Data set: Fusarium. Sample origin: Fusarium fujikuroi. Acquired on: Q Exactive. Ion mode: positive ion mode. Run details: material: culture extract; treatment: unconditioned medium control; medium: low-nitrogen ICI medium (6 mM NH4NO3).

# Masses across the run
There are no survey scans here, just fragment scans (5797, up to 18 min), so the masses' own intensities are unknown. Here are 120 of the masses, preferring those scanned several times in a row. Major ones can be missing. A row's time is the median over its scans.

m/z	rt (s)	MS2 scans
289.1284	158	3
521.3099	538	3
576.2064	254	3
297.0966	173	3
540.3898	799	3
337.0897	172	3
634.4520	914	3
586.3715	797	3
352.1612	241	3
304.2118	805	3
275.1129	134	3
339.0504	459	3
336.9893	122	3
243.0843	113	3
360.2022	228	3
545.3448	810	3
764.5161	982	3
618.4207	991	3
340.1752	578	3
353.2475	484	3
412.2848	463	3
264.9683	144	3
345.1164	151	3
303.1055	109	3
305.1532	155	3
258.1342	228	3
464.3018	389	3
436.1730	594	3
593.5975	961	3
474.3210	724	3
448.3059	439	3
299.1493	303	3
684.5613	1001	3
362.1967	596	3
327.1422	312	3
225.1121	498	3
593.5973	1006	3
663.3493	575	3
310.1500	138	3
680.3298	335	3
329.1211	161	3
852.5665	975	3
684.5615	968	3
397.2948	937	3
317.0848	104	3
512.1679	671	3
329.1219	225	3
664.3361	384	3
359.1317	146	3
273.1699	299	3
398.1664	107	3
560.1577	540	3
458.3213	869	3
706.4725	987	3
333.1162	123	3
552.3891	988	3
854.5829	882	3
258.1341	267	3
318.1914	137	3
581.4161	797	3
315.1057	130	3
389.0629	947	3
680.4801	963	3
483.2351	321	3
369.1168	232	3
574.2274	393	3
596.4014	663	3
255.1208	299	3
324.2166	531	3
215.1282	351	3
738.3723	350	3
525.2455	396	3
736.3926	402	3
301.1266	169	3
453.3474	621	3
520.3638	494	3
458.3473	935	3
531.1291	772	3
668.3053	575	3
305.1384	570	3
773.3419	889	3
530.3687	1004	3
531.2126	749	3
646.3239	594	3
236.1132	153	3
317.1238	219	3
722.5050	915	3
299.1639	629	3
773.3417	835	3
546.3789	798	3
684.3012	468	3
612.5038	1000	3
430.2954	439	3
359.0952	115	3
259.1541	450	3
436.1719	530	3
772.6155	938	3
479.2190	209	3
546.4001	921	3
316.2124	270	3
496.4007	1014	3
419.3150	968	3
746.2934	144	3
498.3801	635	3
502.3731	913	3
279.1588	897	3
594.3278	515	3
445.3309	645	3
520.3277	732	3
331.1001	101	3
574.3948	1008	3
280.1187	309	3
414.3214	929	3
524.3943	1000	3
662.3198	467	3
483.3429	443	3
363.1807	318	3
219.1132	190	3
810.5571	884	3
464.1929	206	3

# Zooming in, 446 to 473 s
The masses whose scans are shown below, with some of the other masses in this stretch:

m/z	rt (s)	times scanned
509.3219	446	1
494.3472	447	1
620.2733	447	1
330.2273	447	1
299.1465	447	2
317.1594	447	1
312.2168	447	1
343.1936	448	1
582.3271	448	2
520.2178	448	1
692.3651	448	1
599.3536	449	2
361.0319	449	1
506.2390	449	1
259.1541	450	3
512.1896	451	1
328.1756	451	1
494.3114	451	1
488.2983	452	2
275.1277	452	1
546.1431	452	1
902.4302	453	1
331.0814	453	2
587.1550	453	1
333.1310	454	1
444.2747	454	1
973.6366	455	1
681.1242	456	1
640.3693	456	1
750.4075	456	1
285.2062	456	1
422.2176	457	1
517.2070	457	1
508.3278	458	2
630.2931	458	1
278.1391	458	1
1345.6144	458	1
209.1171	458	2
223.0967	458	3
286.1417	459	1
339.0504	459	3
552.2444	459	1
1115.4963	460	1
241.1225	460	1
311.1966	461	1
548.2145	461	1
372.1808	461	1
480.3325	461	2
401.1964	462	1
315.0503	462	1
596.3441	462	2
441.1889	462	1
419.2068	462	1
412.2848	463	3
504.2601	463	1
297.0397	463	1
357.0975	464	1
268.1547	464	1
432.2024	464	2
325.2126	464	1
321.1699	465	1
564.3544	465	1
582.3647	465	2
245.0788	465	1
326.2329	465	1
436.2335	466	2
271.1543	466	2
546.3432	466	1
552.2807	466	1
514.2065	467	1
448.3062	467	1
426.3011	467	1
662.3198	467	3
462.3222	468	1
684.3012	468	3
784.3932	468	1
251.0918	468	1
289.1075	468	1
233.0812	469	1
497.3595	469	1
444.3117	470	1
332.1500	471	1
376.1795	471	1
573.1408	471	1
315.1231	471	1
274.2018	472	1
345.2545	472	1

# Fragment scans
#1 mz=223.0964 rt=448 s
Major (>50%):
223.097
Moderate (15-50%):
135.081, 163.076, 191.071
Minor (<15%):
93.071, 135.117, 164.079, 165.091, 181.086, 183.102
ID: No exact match. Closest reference: Sinapyl alcohol, COc1cc(C=CCO)cc(OC)c1O ([M+H-H2O]+ 193.0859), shifted by +30.0106 (+CH2O). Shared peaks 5, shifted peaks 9. Ion formula C12H15O4+. The scaffold is a hypothesis.
Annotated peaks: m/z 223.097 C12H15O4+ precursor; m/z 191.071 C11H11O3+ (CH4O lost); m/z 165.091 C10H13O2+ (C2H2O2 lost); m/z 163.076 C10H11O2+ (C2H4O2 lost); m/z 135.117 C10H15+ (C2O4 lost); m/z 135.081 C9H11O+ (C3H4O3 lost); m/z 93.071 C7H9+ (C5H6O4 lost)

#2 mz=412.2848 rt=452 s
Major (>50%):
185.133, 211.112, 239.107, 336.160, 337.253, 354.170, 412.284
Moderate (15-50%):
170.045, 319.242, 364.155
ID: Tentative composition C26H38NO3+. This ion alone may not settle the call.
Annotated peaks: m/z 412.284 C26H38NO3+ precursor; m/z 337.253 C24H33O+ (C2H5NO2 lost); m/z 319.242 C24H31+ (C2H7NO3 lost); m/z 239.107 C16H15O2+ (C10H23NO lost); m/z 211.112 C15H15O+; m/z 185.133 C14H17+

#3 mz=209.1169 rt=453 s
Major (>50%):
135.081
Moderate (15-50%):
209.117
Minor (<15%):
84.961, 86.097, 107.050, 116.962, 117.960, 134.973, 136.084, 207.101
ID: Small ions: 107.050 C7H7O+, 86.097 C5H12N+. Formula: undetermined. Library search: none.

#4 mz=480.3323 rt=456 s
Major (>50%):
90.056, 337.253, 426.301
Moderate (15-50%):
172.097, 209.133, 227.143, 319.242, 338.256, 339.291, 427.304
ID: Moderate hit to Ala-CA, CC(NC(=O)CCC(C)C1CCC2C3C(O)CC4CC(O)CCC4(C)C3CC(O)C12C)C(=O)O; C27H45NO6 as [M+H]+. The formula is firmer than the structure. The isomer Ala-aMCA (CC(NC(=O)CCC(C)C1CCC2C3C(O)C(O)C4CC(O)CCC4(C)C3CCC12C)C(=O)O) fits about as well.
Annotated peaks: m/z 426.301 C27H40NO3+ (3 H2O lost); m/z 337.253 C24H33O+; m/z 319.242 C24H31+; m/z 227.143 C16H19O+; m/z 209.133 C16H17+; m/z 172.097 C8H14NO3+; m/z 90.056 C3H8NO2+

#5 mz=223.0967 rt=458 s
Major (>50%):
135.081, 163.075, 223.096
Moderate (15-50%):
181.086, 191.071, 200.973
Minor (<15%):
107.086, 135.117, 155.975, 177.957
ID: Ion formula C12H15O4+; adduct and structure open.
Annotated peaks: m/z 223.096 C12H15O4+ precursor; m/z 191.071 C11H11O3+ (CH4O lost); m/z 181.086 C10H13O3+ (C2H2O lost); m/z 163.075 C10H11O2+ (C2H4O2 lost); m/z 135.117 C10H15+ (C2O4 lost); m/z 135.081 C9H11O+ (C3H4O3 lost); m/z 107.086 C8H11+ (C4H4O4 lost)

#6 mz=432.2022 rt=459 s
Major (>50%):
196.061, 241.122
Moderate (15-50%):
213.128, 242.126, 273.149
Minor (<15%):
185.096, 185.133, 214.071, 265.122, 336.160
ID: Reads as calcium adduct ion (CaC17H34N3O7+).

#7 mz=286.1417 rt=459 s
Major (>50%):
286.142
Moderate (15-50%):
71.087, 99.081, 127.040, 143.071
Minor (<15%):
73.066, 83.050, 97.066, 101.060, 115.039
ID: Tentative composition C15H21NNaO3+.
Annotated peaks: m/z 286.142 C15H21NNaO3+ precursor; m/z 143.071 C7H11O3+ (C8H10NNa lost); m/z 127.040 C6H7O3+ (C9H14NNa lost); m/z 115.039 C5H7O3+ (C10H14NNa lost); m/z 101.060 C5H9O2+ (C10H12NNaO lost); m/z 99.081 C6H11O+ (C9H10NNaO2 lost); m/z 97.066 C6H9O+ (C9H12NNaO2 lost); m/z 83.050 C5H7O+; m/z 73.066 C4H9O+; m/z 71.087 C5H11+

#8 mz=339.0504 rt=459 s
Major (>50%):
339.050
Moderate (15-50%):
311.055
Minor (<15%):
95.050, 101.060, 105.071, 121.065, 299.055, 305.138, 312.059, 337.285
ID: Small ions: 105.071 C8H9+, 101.060 C5H9O2+, 95.050 C6H7O+. Candidate ion formulas, none certain: C18H11O7+, score 0.60. If right, neutral C18H10O7, [M+H]+. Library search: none.

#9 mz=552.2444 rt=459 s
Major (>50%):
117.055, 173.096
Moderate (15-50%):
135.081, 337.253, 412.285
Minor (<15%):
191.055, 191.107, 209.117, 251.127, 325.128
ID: Ion formula C27H38NO11+; adduct and structure open.
Annotated peaks: m/z 337.253 C24H33O+; m/z 325.128 C16H21O7+; m/z 251.127 C14H19O4+; m/z 209.117 C12H17O3+; m/z 191.107 C12H15O2+; m/z 191.055 C7H11O6+; m/z 173.096 C12H13O+; m/z 135.081 C9H11O+; m/z 117.055 C5H9O3+

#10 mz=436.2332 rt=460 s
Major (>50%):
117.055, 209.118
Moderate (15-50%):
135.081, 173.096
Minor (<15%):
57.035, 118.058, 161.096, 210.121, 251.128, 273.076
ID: C23H34NO7+; most likely C23H30O7 as [M+NH4]+. No structure assigned. Likely class: Benzene and substituted derivatives.
Candidates for C23H30O7 [M+NH4]+, with the chance of each: CC(=O)OCC(O)COc1ccc(C(C)(C)c2ccc(OCC(O)CO)cc2)cc1 (in silico) (0.20); CC(=O)OC(CO)COc1ccc(C(C)(C)c2ccc(OCC(O)CO)cc2)cc1 (in silico) (0.04); other (0.76)
Annotated peaks: m/z 209.118 C12H17O3+; m/z 173.096 C12H13O+; m/z 135.081 C9H11O+; m/z 117.055 C5H9O3+; m/z 57.035 C3H5O+

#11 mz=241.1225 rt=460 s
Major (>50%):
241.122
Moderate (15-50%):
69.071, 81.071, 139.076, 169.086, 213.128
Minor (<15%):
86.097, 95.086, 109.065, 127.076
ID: Neutral losses: CO to 213.128. Small ions: 127.076 C7H11O2+, 95.086 C7H11+, 86.097 C5H12N+, 81.071 C6H9+, 69.071 C5H9+. Often a marker: 86.097 (leucine or isoleucine immonium); isomers are possible. Formula: undetermined. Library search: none.

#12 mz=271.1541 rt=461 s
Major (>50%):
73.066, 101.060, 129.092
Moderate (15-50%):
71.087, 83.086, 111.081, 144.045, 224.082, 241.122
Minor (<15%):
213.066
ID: Tentative composition C14H23O5+.
Annotated peaks: m/z 129.092 C7H13O2+ (C7H10O3 lost); m/z 111.081 C7H11O+ (C7H12O4 lost); m/z 101.060 C5H9O2+ (C9H14O3 lost); m/z 83.086 C6H11+ (C8H12O5 lost); m/z 73.066 C4H9O+ (C10H14O4 lost); m/z 71.087 C5H11+

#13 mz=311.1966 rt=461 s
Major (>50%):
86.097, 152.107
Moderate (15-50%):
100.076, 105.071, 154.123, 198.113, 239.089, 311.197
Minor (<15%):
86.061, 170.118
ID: Small ions: 105.071 C8H9+, 100.076 C5H10NO+, 86.097 C5H12N+, 86.061 C4H8NO+. Often a marker: 86.097 (leucine or isoleucine immonium); isomers are possible. Candidate ion formulas, none certain: C16H27N2O4+, score 0.43. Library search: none.

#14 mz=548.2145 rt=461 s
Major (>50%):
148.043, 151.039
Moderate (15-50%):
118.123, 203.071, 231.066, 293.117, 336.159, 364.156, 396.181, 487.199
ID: Small ions: 118.123 C6H16NO+. Candidate ion formulas, none certain: C28H38NO6S2+, score 0.08. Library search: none.

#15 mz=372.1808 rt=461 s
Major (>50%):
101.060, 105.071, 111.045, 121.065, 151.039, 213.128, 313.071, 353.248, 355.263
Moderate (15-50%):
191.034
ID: C21H26NO5+; most likely C21H25NO5 as [M+H]+. No structure assigned.
Annotated peaks: m/z 213.128 C15H17O+ (C6H9NO4 lost); m/z 191.034 C10H7O4+ (C11H19NO lost); m/z 151.039 C8H7O3+; m/z 121.065 C8H9O+; m/z 111.045 C6H7O2+; m/z 105.071 C8H9+; m/z 101.060 C5H9O2+

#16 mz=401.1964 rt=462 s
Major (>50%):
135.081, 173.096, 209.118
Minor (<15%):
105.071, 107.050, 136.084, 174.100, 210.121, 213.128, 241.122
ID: Appears at about the same time as scan 10, and together they fit one molecule, C23H30O7, as [M+NH4]+ there and [M+H-H2O]+ here. The ion is then C23H29O6+.
Annotated peaks: m/z 241.122 C16H17O2+ (C7H12O4 lost); m/z 213.128 C15H17O+ (C8H12O5 lost); m/z 209.118 C12H17O3+ (C11H12O3 lost); m/z 173.096 C12H13O+; m/z 135.081 C9H11O+

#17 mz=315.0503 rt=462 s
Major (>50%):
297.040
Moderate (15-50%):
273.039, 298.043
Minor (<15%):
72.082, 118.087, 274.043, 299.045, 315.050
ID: Neutral losses: H2O to 297.040. Candidate ion formulas, none certain: C14H13ClN2NaO3+, score 0.08. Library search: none.

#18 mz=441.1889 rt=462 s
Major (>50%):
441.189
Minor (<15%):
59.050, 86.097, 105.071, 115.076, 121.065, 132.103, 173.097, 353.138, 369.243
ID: Appears at about the same time as scan 10, and the two masses fit one molecule, C23H30O7, as [M+NH4]+ there and [M+Na]+ here. Without that clue: Small ions: 132.103 C6H14NO2+, 105.071 C8H9+, 86.097 C5H12N+, 59.050 C3H7O+. Often a marker: 86.097 (leucine or isoleucine immonium); isomers are possible. Formula: undetermined. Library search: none.

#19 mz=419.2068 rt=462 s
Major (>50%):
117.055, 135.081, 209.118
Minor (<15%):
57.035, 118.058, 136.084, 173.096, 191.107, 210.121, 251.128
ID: Elutes with scan 10, and the two masses fit one molecule, C23H30O7, as [M+NH4]+ there and [M+H]+ here. The ion is then C23H31O7+.
Candidates for C23H30O7 [M+H]+, with the chance of each: CC(=O)OCC(O)COc1ccc(C(C)(C)c2ccc(OCC(O)CO)cc2)cc1 (in silico) (0.14); CC(=O)OC(CO)COc1ccc(C(C)(C)c2ccc(OCC(O)CO)cc2)cc1 (in silico) (0.05); other (0.81)
Annotated peaks: m/z 209.118 C12H17O3+; m/z 191.107 C12H15O2+; m/z 173.096 C12H13O+; m/z 135.081 C9H11O+; m/z 117.055 C5H9O3+; m/z 57.035 C3H5O+

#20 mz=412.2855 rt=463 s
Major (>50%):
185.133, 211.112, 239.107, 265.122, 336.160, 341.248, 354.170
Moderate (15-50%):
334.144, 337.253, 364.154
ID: Formula: undetermined. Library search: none.

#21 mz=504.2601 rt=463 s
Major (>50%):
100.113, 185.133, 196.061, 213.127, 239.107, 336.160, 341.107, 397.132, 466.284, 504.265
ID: Small ions: 100.113 C6H14N+. Candidate ion formulas, none certain: C27H38NO8+, score 0.41. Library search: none.

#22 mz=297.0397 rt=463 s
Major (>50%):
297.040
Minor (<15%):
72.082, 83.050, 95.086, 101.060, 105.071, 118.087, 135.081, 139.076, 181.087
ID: Small ions: 118.087 C5H12NO2+, 101.060 C5H9O2+, 95.086 C7H11+, 83.050 C5H7O+, 72.082 C4H10N+. Formula: undetermined. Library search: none.

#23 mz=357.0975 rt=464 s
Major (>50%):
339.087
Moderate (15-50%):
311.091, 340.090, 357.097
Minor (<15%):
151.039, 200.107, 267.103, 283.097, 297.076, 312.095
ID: C19H17O7+; most likely C19H16O7 as [M+H]+. No structure assigned.
Annotated peaks: m/z 357.097 C19H17O7+ precursor; m/z 339.087 C19H15O6+ (H2O lost); m/z 311.091 C18H15O5+ (CH2O2 lost); m/z 297.076 C17H13O5+ (C2H4O2 lost); m/z 283.097 C17H15O4+ (C2H2O3 lost); m/z 267.103 C17H15O3+ (C2H2O4 lost); m/z 151.039 C8H7O3+

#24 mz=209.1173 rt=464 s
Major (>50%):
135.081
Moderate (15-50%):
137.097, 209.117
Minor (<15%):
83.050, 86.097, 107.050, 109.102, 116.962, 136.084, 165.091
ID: Small ions: 109.102 C8H13+, 107.050 C7H7O+, 86.097 C5H12N+, 83.050 C5H7O+. Formula: undetermined. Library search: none.

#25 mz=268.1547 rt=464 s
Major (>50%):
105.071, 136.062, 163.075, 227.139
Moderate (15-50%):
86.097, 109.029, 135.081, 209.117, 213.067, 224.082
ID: Ion formula C14H22NO4+; adduct and structure open.
Annotated peaks: m/z 209.117 C12H17O3+ (C2H5NO lost); m/z 163.075 C10H11O2+ (C4H11NO2 lost); m/z 135.081 C9H11O+ (C5H11NO3 lost); m/z 109.029 C6H5O2+ (C8H17NO2 lost); m/z 105.071 C8H9+ (C6H13NO4 lost)

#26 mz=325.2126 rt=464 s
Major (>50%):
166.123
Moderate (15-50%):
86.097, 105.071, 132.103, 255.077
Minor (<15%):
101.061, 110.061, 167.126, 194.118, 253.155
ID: Tentative composition C17H29N2O4+.
Annotated peaks: m/z 253.155 C13H21N2O3+ (C4H8O lost); m/z 194.118 C11H16NO2+ (C6H13NO2 lost); m/z 166.123 C10H16NO+ (C7H13NO3 lost); m/z 132.103 C6H14NO2+ (C11H15NO2 lost); m/z 110.061 C6H8NO+; m/z 105.071 C8H9+; m/z 101.061 C5H9O2+; m/z 86.097 C5H12N+

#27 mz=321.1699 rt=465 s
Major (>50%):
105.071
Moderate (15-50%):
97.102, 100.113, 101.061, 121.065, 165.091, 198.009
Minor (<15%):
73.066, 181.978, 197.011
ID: Tentative composition C18H25O5+.
Annotated peaks: m/z 165.091 C10H13O2+ (C8H12O3 lost); m/z 121.065 C8H9O+; m/z 105.071 C8H9+; m/z 101.061 C5H9O2+; m/z 97.102 C7H13+; m/z 73.066 C4H9O+

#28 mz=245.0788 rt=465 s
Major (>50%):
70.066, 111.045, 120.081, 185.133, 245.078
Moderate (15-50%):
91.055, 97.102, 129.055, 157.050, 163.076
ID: Small ions: 129.055 C6H9O3+, 111.045 C6H7O2+, 91.055 C7H7+, 70.066 C4H8N+. Often a marker: 91.055 (benzyl or tropylium), 70.066 (proline immonium); isomers are possible. Formula: undetermined. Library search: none.

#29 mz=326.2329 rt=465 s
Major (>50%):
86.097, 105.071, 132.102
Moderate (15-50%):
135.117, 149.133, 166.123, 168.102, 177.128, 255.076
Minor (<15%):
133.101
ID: C18H32NO4+; most likely C18H31NO4 as [M+H]+. No structure assigned. Likely class: Carboxylic acids and derivatives.
Annotated peaks: m/z 177.128 C12H17O+ (C6H15NO3 lost); m/z 168.102 C9H14NO2+ (C9H18O2 lost); m/z 166.123 C10H16NO+ (C8H16O3 lost); m/z 149.133 C11H17+ (C7H15NO4 lost); m/z 135.117 C10H15+ (C8H17NO4 lost); m/z 133.101 C10H13+ (C8H19NO4 lost); m/z 132.102 C6H14NO2+ (C12H18O2 lost); m/z 105.071 C8H9+; m/z 86.097 C5H12N+

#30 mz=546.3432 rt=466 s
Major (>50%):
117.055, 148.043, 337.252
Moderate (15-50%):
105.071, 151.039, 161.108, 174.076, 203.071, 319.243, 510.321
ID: Small ions: 161.108 C10H13N2+, 117.055 C5H9O3+, 105.071 C8H9+. Formula: undetermined. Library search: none.

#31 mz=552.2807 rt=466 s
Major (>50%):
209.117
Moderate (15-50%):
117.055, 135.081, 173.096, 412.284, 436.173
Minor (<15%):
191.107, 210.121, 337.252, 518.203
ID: Small ions: 117.055 C5H9O3+. Formula: undetermined. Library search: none.

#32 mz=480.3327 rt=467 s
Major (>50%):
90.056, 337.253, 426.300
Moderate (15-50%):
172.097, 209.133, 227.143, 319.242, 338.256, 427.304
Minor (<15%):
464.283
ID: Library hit: Ala-CA; C27H45NO6; [M+H]+; CC(NC(=O)CCC(C)C1CCC2C3C(O)CC4CC(O)CCC4(C)C3CC(O)C12C)C(=O)O.
Annotated peaks: m/z 426.300 C27H40NO3+ (3 H2O lost); m/z 337.253 C24H33O+; m/z 319.242 C24H31+; m/z 227.143 C16H19O+; m/z 209.133 C16H17+; m/z 172.097 C8H14NO3+ (piece *C(C)CCC(=O)NC(C)C(=O)O); m/z 90.056 C3H8NO2+

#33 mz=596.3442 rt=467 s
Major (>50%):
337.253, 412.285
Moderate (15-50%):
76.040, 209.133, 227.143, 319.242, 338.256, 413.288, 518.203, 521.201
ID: Small ions: 76.040 C2H6NO2+. Candidate ion formulas, none certain: C31H50NO10+, score 0.36. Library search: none.

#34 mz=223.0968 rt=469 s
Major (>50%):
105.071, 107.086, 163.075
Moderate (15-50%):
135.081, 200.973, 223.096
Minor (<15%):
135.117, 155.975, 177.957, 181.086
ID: C12H15O4+; most likely C12H14O4 as [M+H]+. No structure assigned.
Annotated peaks: m/z 223.096 C12H15O4+ precursor; m/z 181.086 C10H13O3+ (C2H2O lost); m/z 163.075 C10H11O2+ (C2H4O2 lost); m/z 135.117 C10H15+ (C2O4 lost); m/z 135.081 C9H11O+ (C3H4O3 lost); m/z 107.086 C8H11+ (C4H4O4 lost); m/z 105.071 C8H9+ (C4H6O4 lost)

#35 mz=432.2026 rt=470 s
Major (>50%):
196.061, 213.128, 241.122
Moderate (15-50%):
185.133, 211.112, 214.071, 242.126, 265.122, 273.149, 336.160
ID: Reads as calcium adduct ion (CaC17H34N3O7+).

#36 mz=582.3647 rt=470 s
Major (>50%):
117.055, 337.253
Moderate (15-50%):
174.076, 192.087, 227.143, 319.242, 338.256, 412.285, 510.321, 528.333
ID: Tentative composition C31H52NO9+.
Annotated peaks: m/z 528.333 C31H46NO6+ (3 H2O lost); m/z 510.321 C31H44NO5+; m/z 412.285 C23H40O6+•; m/z 319.242 C24H31+; m/z 227.143 C16H19O+; m/z 192.087 C7H14NO5+; m/z 174.076 C7H12NO4+; m/z 117.055 C5H9O3+

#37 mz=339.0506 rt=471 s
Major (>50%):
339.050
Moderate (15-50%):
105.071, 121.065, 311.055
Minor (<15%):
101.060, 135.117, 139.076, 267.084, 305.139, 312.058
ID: Small ions: 135.117 C10H15+, 105.071 C8H9+, 101.060 C5H9O2+. Candidate ion formulas, none certain: C13H16NaO7S+, score 0.34. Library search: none.

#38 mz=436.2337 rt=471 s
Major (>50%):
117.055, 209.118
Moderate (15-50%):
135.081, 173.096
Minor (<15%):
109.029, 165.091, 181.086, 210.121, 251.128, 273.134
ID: C23H34NO7+; most likely C23H30O7 as [M+NH4]+. No structure assigned. Likely class: Benzene and substituted derivatives.
Candidates for C23H30O7 [M+NH4]+, with the chance of each: CC(=O)OCC(O)COc1ccc(C(C)(C)c2ccc(OCC(O)CO)cc2)cc1 (in silico) (0.20); CC(=O)OC(CO)COc1ccc(C(C)(C)c2ccc(OCC(O)CO)cc2)cc1 (in silico) (0.04); other (0.76)
Annotated peaks: m/z 273.134 C13H21O6+ (C10H13NO lost); m/z 251.128 C14H19O4+ (C9H15NO3 lost); m/z 209.118 C12H17O3+; m/z 181.086 C10H13O3+; m/z 173.096 C12H13O+; m/z 165.091 C10H13O2+; m/z 135.081 C9H11O+; m/z 117.055 C5H9O3+; m/z 109.029 C6H5O2+

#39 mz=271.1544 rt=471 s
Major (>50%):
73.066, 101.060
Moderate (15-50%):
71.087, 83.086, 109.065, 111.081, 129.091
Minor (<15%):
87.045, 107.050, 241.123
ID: Tentative composition C14H23O5+.
Annotated peaks: m/z 129.091 C7H13O2+ (C7H10O3 lost); m/z 111.081 C7H11O+ (C7H12O4 lost); m/z 109.065 C7H9O+ (C7H14O4 lost); m/z 107.050 C7H7O+ (C7H16O4 lost); m/z 101.060 C5H9O2+ (C9H14O3 lost); m/z 87.045 C4H7O2+ (C10H16O3 lost); m/z 83.086 C6H11+ (C8H12O5 lost); m/z 73.066 C4H9O+ (C10H14O4 lost); m/z 71.087 C5H11+

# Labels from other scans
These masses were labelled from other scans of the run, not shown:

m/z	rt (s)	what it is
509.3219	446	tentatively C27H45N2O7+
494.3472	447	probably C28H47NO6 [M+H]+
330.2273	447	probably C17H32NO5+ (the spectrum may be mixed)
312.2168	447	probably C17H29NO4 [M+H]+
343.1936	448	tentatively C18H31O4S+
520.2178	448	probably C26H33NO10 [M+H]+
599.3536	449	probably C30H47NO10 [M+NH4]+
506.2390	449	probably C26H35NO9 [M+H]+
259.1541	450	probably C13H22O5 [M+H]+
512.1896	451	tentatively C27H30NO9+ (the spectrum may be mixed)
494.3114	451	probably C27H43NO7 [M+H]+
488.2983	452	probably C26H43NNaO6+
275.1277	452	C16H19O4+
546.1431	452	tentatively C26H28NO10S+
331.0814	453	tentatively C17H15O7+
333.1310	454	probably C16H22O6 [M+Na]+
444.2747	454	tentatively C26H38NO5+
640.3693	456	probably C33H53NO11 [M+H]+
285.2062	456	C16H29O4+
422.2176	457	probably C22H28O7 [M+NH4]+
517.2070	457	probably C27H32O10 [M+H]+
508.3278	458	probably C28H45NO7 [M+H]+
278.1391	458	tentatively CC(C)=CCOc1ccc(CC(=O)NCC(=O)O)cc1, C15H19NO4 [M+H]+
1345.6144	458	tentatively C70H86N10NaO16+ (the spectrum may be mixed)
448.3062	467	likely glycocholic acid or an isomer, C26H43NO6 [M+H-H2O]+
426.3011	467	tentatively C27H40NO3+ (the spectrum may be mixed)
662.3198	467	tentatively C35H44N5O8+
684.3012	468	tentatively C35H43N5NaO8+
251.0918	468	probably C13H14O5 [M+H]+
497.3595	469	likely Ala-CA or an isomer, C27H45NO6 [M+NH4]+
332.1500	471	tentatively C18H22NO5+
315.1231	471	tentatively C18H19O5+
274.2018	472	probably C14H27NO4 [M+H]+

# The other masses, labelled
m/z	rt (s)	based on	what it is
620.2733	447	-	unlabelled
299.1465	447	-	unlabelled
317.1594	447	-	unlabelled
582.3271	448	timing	probably [M+H]+ of the molecule that gives 599.3536 (C30H47NO10)
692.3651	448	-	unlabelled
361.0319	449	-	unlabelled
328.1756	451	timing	probably [M+NH4]+ of the molecule that gives 333.1310 (C16H22O6)
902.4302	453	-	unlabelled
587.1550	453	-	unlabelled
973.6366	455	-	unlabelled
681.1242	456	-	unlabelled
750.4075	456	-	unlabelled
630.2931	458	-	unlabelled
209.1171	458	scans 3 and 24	unlabelled
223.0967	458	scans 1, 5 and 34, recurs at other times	probably C12H14O4 [M+H]+ (perhaps background, or a peak's tail)
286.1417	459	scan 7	tentatively C15H21NNaO3+
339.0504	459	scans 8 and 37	unlabelled
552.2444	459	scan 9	C27H38NO11+
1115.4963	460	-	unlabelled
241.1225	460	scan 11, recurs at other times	unlabelled (perhaps background, or a peak's tail)
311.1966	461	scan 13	unlabelled
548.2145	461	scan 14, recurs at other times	unlabelled (perhaps background, or a peak's tail)
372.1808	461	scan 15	probably C21H25NO5 [M+H]+
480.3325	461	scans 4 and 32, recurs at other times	putatively Ala-CA, C27H45NO6 [M+H]+ (perhaps background, or a peak's tail)
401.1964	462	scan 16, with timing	probably [M+H-H2O]+ of the molecule that gives 419.2068 (C23H30O7)
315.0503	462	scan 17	unlabelled
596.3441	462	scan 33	unlabelled
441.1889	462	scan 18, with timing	probably [M+Na]+ of the molecule that gives 419.2068 (C23H30O7)
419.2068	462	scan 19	probably C23H30O7 [M+H]+
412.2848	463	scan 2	tentatively C26H38NO3+
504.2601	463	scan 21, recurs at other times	unlabelled (perhaps background, or a peak's tail)
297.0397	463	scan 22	unlabelled
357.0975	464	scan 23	probably C19H16O7 [M+H]+
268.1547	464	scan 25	C14H22NO4+
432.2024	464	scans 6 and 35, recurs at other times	probably a calcium adduct ion (perhaps background, or a peak's tail)
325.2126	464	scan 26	tentatively C17H29N2O4+
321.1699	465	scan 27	tentatively C18H25O5+
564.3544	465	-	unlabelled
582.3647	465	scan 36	tentatively C31H52NO9+
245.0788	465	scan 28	unlabelled
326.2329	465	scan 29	probably C18H31NO4 [M+H]+
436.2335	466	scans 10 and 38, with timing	probably [M+NH4]+ of the molecule that gives 419.2068 (C23H30O7)
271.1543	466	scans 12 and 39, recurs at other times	tentatively C14H23O5+ (perhaps background, or a peak's tail)
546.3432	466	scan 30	unlabelled
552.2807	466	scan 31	unlabelled
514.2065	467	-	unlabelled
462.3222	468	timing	probably [M+H-H2O]+ of the molecule that gives 497.3595 (likely Ala-CA or an isomer)
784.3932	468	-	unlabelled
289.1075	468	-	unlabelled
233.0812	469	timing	probably [M+H-H2O]+ of the molecule that gives 251.0918 (C13H14O5)
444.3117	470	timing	probably [M+H-2H2O]+ of the molecule that gives 497.3595 (likely Ala-CA or an isomer)
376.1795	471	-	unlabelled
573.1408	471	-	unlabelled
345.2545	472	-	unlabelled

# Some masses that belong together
- At 449 s, 2 masses probably come from one molecule, C30H47NO10: 599.3536 [M+NH4]+ and 582.3271 [M+H]+.
- At 454 s, 2 masses probably come from one molecule, C16H22O6: 333.1310 [M+Na]+ and 328.1756 [M+NH4]+.
- At 462 s, 4 masses probably come from one molecule, C23H30O7: 419.2068 [M+H]+, 441.1889 [M+Na]+, 436.2335 [M+NH4]+ and 401.1964 [M+H-H2O]+.
- At 468 s, 2 masses probably come from one molecule, C13H14O5: 251.0918 [M+H]+ and 233.0812 [M+H-H2O]+.
- At 469 s, 3 masses probably come from one molecule, likely Ala-CA or an isomer (C27H45NO6): 497.3595 [M+NH4]+, 462.3222 [M+H-H2O]+ and 444.3117 [M+H-2H2O]+.